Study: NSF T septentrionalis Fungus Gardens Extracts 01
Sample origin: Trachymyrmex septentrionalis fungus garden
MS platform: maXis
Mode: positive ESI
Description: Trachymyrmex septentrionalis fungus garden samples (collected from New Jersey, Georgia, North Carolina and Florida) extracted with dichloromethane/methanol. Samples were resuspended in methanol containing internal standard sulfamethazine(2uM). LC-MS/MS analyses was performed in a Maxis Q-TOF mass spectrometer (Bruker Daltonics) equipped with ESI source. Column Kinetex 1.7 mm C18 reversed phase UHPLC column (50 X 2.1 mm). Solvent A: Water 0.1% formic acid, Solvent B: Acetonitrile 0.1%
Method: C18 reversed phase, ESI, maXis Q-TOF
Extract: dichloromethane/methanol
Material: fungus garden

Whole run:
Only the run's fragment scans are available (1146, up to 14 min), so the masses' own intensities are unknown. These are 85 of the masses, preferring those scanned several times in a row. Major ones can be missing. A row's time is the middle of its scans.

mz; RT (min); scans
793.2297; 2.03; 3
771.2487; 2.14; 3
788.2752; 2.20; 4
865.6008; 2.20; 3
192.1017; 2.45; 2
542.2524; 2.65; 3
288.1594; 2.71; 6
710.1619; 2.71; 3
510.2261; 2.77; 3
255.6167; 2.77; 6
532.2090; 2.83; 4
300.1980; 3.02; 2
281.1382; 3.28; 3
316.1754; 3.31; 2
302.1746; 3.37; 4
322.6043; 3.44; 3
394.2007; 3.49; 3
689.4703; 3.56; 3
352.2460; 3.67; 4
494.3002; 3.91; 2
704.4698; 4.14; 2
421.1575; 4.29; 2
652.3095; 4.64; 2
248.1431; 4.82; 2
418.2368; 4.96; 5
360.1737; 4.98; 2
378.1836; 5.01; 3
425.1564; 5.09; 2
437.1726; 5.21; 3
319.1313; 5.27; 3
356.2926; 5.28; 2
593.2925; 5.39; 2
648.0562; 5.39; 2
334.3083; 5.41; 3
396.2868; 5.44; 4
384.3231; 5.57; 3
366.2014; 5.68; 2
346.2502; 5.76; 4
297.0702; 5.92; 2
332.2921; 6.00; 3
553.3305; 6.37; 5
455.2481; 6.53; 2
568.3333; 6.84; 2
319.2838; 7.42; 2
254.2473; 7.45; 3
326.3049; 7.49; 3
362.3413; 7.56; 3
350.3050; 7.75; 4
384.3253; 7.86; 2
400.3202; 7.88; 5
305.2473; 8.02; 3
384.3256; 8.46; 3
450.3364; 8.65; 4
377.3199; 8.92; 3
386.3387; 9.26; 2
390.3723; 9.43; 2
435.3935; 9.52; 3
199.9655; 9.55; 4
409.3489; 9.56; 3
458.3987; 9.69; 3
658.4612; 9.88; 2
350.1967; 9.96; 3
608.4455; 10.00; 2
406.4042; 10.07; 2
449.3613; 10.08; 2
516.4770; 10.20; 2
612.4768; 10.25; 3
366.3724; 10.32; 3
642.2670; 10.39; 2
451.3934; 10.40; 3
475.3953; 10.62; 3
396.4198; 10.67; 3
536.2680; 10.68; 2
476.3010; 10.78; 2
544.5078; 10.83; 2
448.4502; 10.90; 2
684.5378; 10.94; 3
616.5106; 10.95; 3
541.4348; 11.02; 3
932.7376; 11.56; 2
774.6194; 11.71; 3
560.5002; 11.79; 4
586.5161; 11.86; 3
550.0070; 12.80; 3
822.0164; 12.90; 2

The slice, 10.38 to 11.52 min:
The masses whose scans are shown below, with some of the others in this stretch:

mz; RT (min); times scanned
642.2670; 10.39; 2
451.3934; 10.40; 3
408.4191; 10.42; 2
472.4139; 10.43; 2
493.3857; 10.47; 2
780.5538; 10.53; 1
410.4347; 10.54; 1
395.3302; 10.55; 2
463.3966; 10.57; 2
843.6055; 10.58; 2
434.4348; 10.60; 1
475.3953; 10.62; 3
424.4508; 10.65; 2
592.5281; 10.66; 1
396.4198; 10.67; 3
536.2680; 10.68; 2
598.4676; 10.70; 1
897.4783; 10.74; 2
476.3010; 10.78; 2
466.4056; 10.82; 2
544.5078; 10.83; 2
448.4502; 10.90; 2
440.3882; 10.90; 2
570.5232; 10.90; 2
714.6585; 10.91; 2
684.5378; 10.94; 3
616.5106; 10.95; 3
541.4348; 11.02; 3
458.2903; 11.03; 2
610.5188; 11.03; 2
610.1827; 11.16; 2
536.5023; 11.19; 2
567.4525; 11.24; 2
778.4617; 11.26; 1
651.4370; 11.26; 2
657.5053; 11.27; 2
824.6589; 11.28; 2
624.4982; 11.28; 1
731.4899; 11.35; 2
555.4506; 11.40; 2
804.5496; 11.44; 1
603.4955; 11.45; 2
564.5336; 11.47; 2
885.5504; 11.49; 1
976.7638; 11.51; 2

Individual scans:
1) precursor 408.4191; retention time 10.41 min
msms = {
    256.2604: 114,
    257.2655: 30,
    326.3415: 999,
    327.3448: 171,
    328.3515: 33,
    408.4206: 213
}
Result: Ion C27H54NO+, likely [M+H]+ of C27H53NO; structure open. Class: Fatty Acyls.
Annotated peaks:
- 326.3415: C21H44NO+
- 408.4206: C27H54NO+ (precursor)

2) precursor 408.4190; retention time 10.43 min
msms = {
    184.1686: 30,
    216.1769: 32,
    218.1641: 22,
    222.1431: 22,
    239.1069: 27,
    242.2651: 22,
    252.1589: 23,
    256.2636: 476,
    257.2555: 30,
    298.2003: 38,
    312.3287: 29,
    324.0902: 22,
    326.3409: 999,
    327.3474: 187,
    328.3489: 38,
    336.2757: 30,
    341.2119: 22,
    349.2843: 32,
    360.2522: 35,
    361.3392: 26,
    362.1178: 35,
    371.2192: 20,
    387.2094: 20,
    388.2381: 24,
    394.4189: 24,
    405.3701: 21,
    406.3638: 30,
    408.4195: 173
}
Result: Tentative composition C27H54NO+.
Annotated peaks:
- 256.2636: C16H34NO+
- 326.3409: C21H44NO+
- 408.4195: C27H54NO+ (precursor)

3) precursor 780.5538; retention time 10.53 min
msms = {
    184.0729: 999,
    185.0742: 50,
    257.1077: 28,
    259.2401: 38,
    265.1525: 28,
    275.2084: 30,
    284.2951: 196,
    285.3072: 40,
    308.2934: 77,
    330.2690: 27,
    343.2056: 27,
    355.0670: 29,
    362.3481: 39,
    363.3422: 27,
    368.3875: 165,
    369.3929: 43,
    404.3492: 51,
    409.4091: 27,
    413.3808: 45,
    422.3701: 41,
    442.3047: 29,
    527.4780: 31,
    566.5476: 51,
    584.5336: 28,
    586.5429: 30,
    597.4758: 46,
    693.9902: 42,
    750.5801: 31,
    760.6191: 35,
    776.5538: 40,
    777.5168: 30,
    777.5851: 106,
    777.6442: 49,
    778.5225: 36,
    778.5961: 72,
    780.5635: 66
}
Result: [M+H]+ of PC 36:5, C44H78NO8P (rule-based lipid annotation).
Annotated peaks:
- 184.0729: C5H15NO4P+
- 284.2951: C18H38NO+
- 308.2934: C20H38NO+
- 368.3875: C24H50NO+
- 566.5476: C36H72NO3+

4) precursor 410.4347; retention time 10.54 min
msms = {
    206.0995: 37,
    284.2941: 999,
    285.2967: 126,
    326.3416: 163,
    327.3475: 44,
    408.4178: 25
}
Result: Ion C27H56NO+, likely [M+H]+ of C27H55NO; structure open.
Annotated peaks:
- 284.2941: C18H38NO+
- 326.3416: C21H44NO+
Ranked candidates for C27H55NO [M+H]+:
- N-nonyloctadecanamide, CCCCCCCCCCCCCCCCCC(=O)NCCCCCCCCC: 14%
- N-(7-methyloctyl)octadecanamide, CCCCCCCCCCCCCCCCCC(=O)NCCCCCCC(C)C: 4%
- other: 82%

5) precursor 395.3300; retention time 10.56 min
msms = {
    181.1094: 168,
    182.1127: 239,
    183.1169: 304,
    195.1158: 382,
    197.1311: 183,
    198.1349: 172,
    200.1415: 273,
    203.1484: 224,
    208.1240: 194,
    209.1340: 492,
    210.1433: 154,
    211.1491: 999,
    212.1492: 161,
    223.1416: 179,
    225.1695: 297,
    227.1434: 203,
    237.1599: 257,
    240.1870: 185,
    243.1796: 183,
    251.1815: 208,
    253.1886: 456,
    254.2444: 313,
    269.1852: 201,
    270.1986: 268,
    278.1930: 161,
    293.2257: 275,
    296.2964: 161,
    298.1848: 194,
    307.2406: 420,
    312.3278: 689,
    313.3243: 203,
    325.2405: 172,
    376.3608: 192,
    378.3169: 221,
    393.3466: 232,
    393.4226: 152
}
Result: The ion is C28H43O+. This scan alone may not settle the call.

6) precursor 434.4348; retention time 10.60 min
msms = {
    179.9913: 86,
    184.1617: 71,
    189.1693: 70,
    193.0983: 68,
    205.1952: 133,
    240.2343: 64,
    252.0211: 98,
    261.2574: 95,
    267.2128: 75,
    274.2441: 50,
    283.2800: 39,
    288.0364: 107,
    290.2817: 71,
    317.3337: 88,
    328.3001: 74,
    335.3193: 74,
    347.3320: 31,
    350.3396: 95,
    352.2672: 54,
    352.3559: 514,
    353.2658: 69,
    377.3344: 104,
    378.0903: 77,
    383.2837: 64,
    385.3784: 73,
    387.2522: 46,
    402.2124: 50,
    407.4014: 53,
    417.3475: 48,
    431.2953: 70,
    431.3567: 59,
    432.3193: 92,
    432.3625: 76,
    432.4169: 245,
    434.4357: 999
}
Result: Tentative composition C29H56NO+.

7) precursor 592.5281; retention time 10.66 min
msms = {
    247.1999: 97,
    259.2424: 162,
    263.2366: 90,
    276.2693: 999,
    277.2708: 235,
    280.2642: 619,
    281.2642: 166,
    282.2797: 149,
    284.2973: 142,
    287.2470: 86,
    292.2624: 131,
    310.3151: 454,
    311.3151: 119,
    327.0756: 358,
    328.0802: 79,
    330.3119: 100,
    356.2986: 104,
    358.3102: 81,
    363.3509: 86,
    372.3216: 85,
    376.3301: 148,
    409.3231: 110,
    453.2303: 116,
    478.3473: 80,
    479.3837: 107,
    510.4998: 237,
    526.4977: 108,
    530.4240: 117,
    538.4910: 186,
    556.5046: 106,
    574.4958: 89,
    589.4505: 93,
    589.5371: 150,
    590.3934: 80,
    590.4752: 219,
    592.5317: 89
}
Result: Tentative composition C37H70NO4+.

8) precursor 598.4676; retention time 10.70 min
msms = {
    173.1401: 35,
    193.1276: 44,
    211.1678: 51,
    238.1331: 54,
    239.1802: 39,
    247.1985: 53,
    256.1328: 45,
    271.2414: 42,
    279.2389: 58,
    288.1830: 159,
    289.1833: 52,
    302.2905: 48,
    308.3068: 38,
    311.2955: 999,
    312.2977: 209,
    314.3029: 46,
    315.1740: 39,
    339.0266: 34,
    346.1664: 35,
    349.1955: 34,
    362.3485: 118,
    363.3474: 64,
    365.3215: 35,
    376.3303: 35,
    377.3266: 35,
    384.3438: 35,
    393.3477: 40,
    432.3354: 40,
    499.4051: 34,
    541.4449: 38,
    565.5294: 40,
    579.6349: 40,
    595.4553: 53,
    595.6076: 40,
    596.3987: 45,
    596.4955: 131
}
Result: Tentative composition C34H64NO7+.
Annotated peaks:
- 256.1328: C16H18NO2+
- 271.2414: C20H31+
- 311.2955: C20H39O2+

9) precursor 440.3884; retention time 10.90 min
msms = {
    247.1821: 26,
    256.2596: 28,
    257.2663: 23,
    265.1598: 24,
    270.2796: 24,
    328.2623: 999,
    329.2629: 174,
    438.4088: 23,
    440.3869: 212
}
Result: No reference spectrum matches. Tentative formulas, best first: C30H50NO+ 0.48.

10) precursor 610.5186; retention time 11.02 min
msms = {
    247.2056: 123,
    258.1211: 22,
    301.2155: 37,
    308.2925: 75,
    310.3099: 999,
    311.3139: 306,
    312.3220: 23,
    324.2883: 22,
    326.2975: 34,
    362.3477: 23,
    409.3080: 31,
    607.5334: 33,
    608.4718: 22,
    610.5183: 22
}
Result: Tentative composition C40H68NO3+. This scan alone may not settle the call.
Annotated peaks:
- 247.2056: C17H27O+
- 310.3099: C20H40NO+
- 610.5183: C40H68NO3+ (precursor)

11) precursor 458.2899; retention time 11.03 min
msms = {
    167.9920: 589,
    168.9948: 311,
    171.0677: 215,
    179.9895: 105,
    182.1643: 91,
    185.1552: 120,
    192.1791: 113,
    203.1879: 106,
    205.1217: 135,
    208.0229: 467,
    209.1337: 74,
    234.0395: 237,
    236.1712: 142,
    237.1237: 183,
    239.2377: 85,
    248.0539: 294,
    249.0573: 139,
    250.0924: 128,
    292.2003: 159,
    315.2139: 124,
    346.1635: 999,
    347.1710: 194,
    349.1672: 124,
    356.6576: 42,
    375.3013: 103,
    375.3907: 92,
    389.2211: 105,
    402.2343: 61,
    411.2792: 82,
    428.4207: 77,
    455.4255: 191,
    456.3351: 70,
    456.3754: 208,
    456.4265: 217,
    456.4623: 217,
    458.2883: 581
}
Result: Tentative composition C27H40NO5+.
Annotated peaks:
- 171.0677: C11H9NO+•
- 205.1217: C13H17O2+
- 208.0229: C9H6NO5+
- 234.0395: C11H8NO5+
- 239.2377: C16H31O+
- 346.1635: C19H24NO5+
- 347.1710: C19H25NO5+•
- 389.2211: C22H31NO5+•
- 458.2883: C27H40NO5+ (precursor)

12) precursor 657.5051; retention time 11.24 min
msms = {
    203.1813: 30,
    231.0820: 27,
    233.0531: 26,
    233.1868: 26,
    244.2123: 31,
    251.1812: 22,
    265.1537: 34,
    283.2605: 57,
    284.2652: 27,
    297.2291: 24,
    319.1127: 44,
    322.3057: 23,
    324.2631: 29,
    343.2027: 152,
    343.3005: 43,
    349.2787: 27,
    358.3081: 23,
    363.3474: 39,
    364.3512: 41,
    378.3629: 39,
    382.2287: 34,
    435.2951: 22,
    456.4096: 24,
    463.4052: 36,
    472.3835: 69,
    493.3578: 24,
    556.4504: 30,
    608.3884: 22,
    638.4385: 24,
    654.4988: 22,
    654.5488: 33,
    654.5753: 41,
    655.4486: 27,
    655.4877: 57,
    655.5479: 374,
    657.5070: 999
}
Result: Tentative composition C39H70NaO6+. Another ion of the same compound would help confirm this.

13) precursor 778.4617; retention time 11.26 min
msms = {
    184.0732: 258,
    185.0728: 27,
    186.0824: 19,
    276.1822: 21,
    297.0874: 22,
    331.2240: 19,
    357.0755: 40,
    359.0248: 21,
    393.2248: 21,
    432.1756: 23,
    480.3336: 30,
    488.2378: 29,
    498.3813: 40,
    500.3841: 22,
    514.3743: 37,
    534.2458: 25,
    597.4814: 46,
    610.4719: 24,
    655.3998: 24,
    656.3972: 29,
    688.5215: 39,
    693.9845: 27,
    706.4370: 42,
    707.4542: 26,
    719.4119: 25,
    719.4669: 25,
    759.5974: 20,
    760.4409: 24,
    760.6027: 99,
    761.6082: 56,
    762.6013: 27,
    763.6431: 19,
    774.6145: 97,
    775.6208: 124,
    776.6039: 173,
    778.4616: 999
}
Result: Tentative composition C40H70NNaO10P+.

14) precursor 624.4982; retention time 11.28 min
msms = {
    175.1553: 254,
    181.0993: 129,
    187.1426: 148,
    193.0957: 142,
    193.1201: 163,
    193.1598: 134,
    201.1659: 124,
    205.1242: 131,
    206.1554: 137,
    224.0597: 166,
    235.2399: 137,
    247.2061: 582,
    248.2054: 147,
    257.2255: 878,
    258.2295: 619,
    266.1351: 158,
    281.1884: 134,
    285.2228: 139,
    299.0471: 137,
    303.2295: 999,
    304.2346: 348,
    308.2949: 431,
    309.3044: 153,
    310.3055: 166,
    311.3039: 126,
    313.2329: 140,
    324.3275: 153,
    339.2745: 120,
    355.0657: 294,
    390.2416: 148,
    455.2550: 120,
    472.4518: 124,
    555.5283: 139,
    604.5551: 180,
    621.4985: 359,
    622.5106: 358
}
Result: Tentative composition C40H66NO4+. This scan alone may not settle the call.

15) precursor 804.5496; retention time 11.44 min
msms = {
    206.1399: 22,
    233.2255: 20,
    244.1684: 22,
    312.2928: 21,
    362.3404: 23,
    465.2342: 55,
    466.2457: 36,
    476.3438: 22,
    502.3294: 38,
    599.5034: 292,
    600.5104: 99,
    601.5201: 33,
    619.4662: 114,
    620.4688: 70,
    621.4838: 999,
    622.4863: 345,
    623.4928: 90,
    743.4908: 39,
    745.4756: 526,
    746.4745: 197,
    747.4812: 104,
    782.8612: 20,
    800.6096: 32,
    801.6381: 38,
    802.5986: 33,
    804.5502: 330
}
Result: A weak lead: PC 36:4, C44H80NO8P, [M+Na]+.
Annotated peaks:
- 599.5034: C39H67O4+
- 745.4756: C41H71NaO8P+
- 746.4745: C40H70NNaO8P+
- 804.5502: C44H80NNaO8P+ (precursor)

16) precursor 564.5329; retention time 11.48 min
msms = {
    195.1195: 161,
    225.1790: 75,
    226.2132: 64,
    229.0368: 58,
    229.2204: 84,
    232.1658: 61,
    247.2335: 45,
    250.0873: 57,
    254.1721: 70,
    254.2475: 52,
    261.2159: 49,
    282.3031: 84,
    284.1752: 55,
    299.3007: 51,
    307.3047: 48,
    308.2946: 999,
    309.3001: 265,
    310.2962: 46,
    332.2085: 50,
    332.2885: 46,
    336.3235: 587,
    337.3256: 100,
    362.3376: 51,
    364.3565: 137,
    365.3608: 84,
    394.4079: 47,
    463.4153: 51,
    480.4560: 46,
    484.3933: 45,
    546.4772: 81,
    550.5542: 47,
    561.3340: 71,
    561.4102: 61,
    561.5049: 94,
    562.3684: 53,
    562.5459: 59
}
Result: Tentative composition C36H70NO3+.
Annotated peaks:
- 254.2475: C16H32NO+
- 308.2946: C20H38NO+
- 364.3565: C24H46NO+
- 463.4153: C30H55O3+
- 480.4560: C34H58N+

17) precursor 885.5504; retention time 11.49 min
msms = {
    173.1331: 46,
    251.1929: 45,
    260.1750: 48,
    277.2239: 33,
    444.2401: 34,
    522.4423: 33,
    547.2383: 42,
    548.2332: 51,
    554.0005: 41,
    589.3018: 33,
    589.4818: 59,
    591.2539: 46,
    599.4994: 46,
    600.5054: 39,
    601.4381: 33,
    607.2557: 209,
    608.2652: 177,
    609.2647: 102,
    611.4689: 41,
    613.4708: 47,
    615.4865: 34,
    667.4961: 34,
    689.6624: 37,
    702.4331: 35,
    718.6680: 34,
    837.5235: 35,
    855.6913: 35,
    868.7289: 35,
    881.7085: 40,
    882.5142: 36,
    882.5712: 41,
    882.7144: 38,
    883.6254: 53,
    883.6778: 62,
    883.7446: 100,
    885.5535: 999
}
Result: Ion C55H73N4O6+, likely [M+H]+ of C55H72N4O6; structure open.

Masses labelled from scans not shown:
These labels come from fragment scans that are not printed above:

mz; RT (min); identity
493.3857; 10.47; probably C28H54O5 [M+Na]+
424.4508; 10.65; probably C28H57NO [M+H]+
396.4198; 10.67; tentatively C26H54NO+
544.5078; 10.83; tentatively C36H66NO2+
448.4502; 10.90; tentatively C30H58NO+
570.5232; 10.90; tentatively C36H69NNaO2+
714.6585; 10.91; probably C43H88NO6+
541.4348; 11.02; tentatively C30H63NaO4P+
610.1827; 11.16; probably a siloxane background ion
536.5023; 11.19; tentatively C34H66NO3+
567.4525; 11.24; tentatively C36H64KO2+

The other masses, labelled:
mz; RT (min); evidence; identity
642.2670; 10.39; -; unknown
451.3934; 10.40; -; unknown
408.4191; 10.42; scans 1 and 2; probably C27H53NO [M+H]+
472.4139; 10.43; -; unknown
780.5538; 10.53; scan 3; PC 36:5, C44H78NO8P [M+H]+
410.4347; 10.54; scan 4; probably C27H55NO [M+H]+
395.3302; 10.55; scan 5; probably C28H43O+
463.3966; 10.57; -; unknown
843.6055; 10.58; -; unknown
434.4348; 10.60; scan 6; tentatively C29H56NO+
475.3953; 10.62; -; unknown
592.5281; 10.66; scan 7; tentatively C37H70NO4+
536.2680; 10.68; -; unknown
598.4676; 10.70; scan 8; tentatively C34H64NO7+
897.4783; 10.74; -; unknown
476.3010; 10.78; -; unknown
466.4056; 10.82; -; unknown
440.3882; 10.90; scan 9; unknown
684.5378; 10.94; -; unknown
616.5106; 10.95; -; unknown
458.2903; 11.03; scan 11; tentatively C27H40NO5+
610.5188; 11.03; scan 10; tentatively C40H68NO3+
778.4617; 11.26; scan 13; tentatively C40H70NNaO10P+
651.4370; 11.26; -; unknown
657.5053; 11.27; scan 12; tentatively C39H70NaO6+
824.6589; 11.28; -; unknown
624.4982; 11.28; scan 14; tentatively C40H66NO4+
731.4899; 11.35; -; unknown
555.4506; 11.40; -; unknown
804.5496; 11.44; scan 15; tentatively PC 36:4, C44H80NO8P [M+Na]+
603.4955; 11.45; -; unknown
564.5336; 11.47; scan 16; tentatively C36H70NO3+
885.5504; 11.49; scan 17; probably C55H72N4O6 [M+H]+
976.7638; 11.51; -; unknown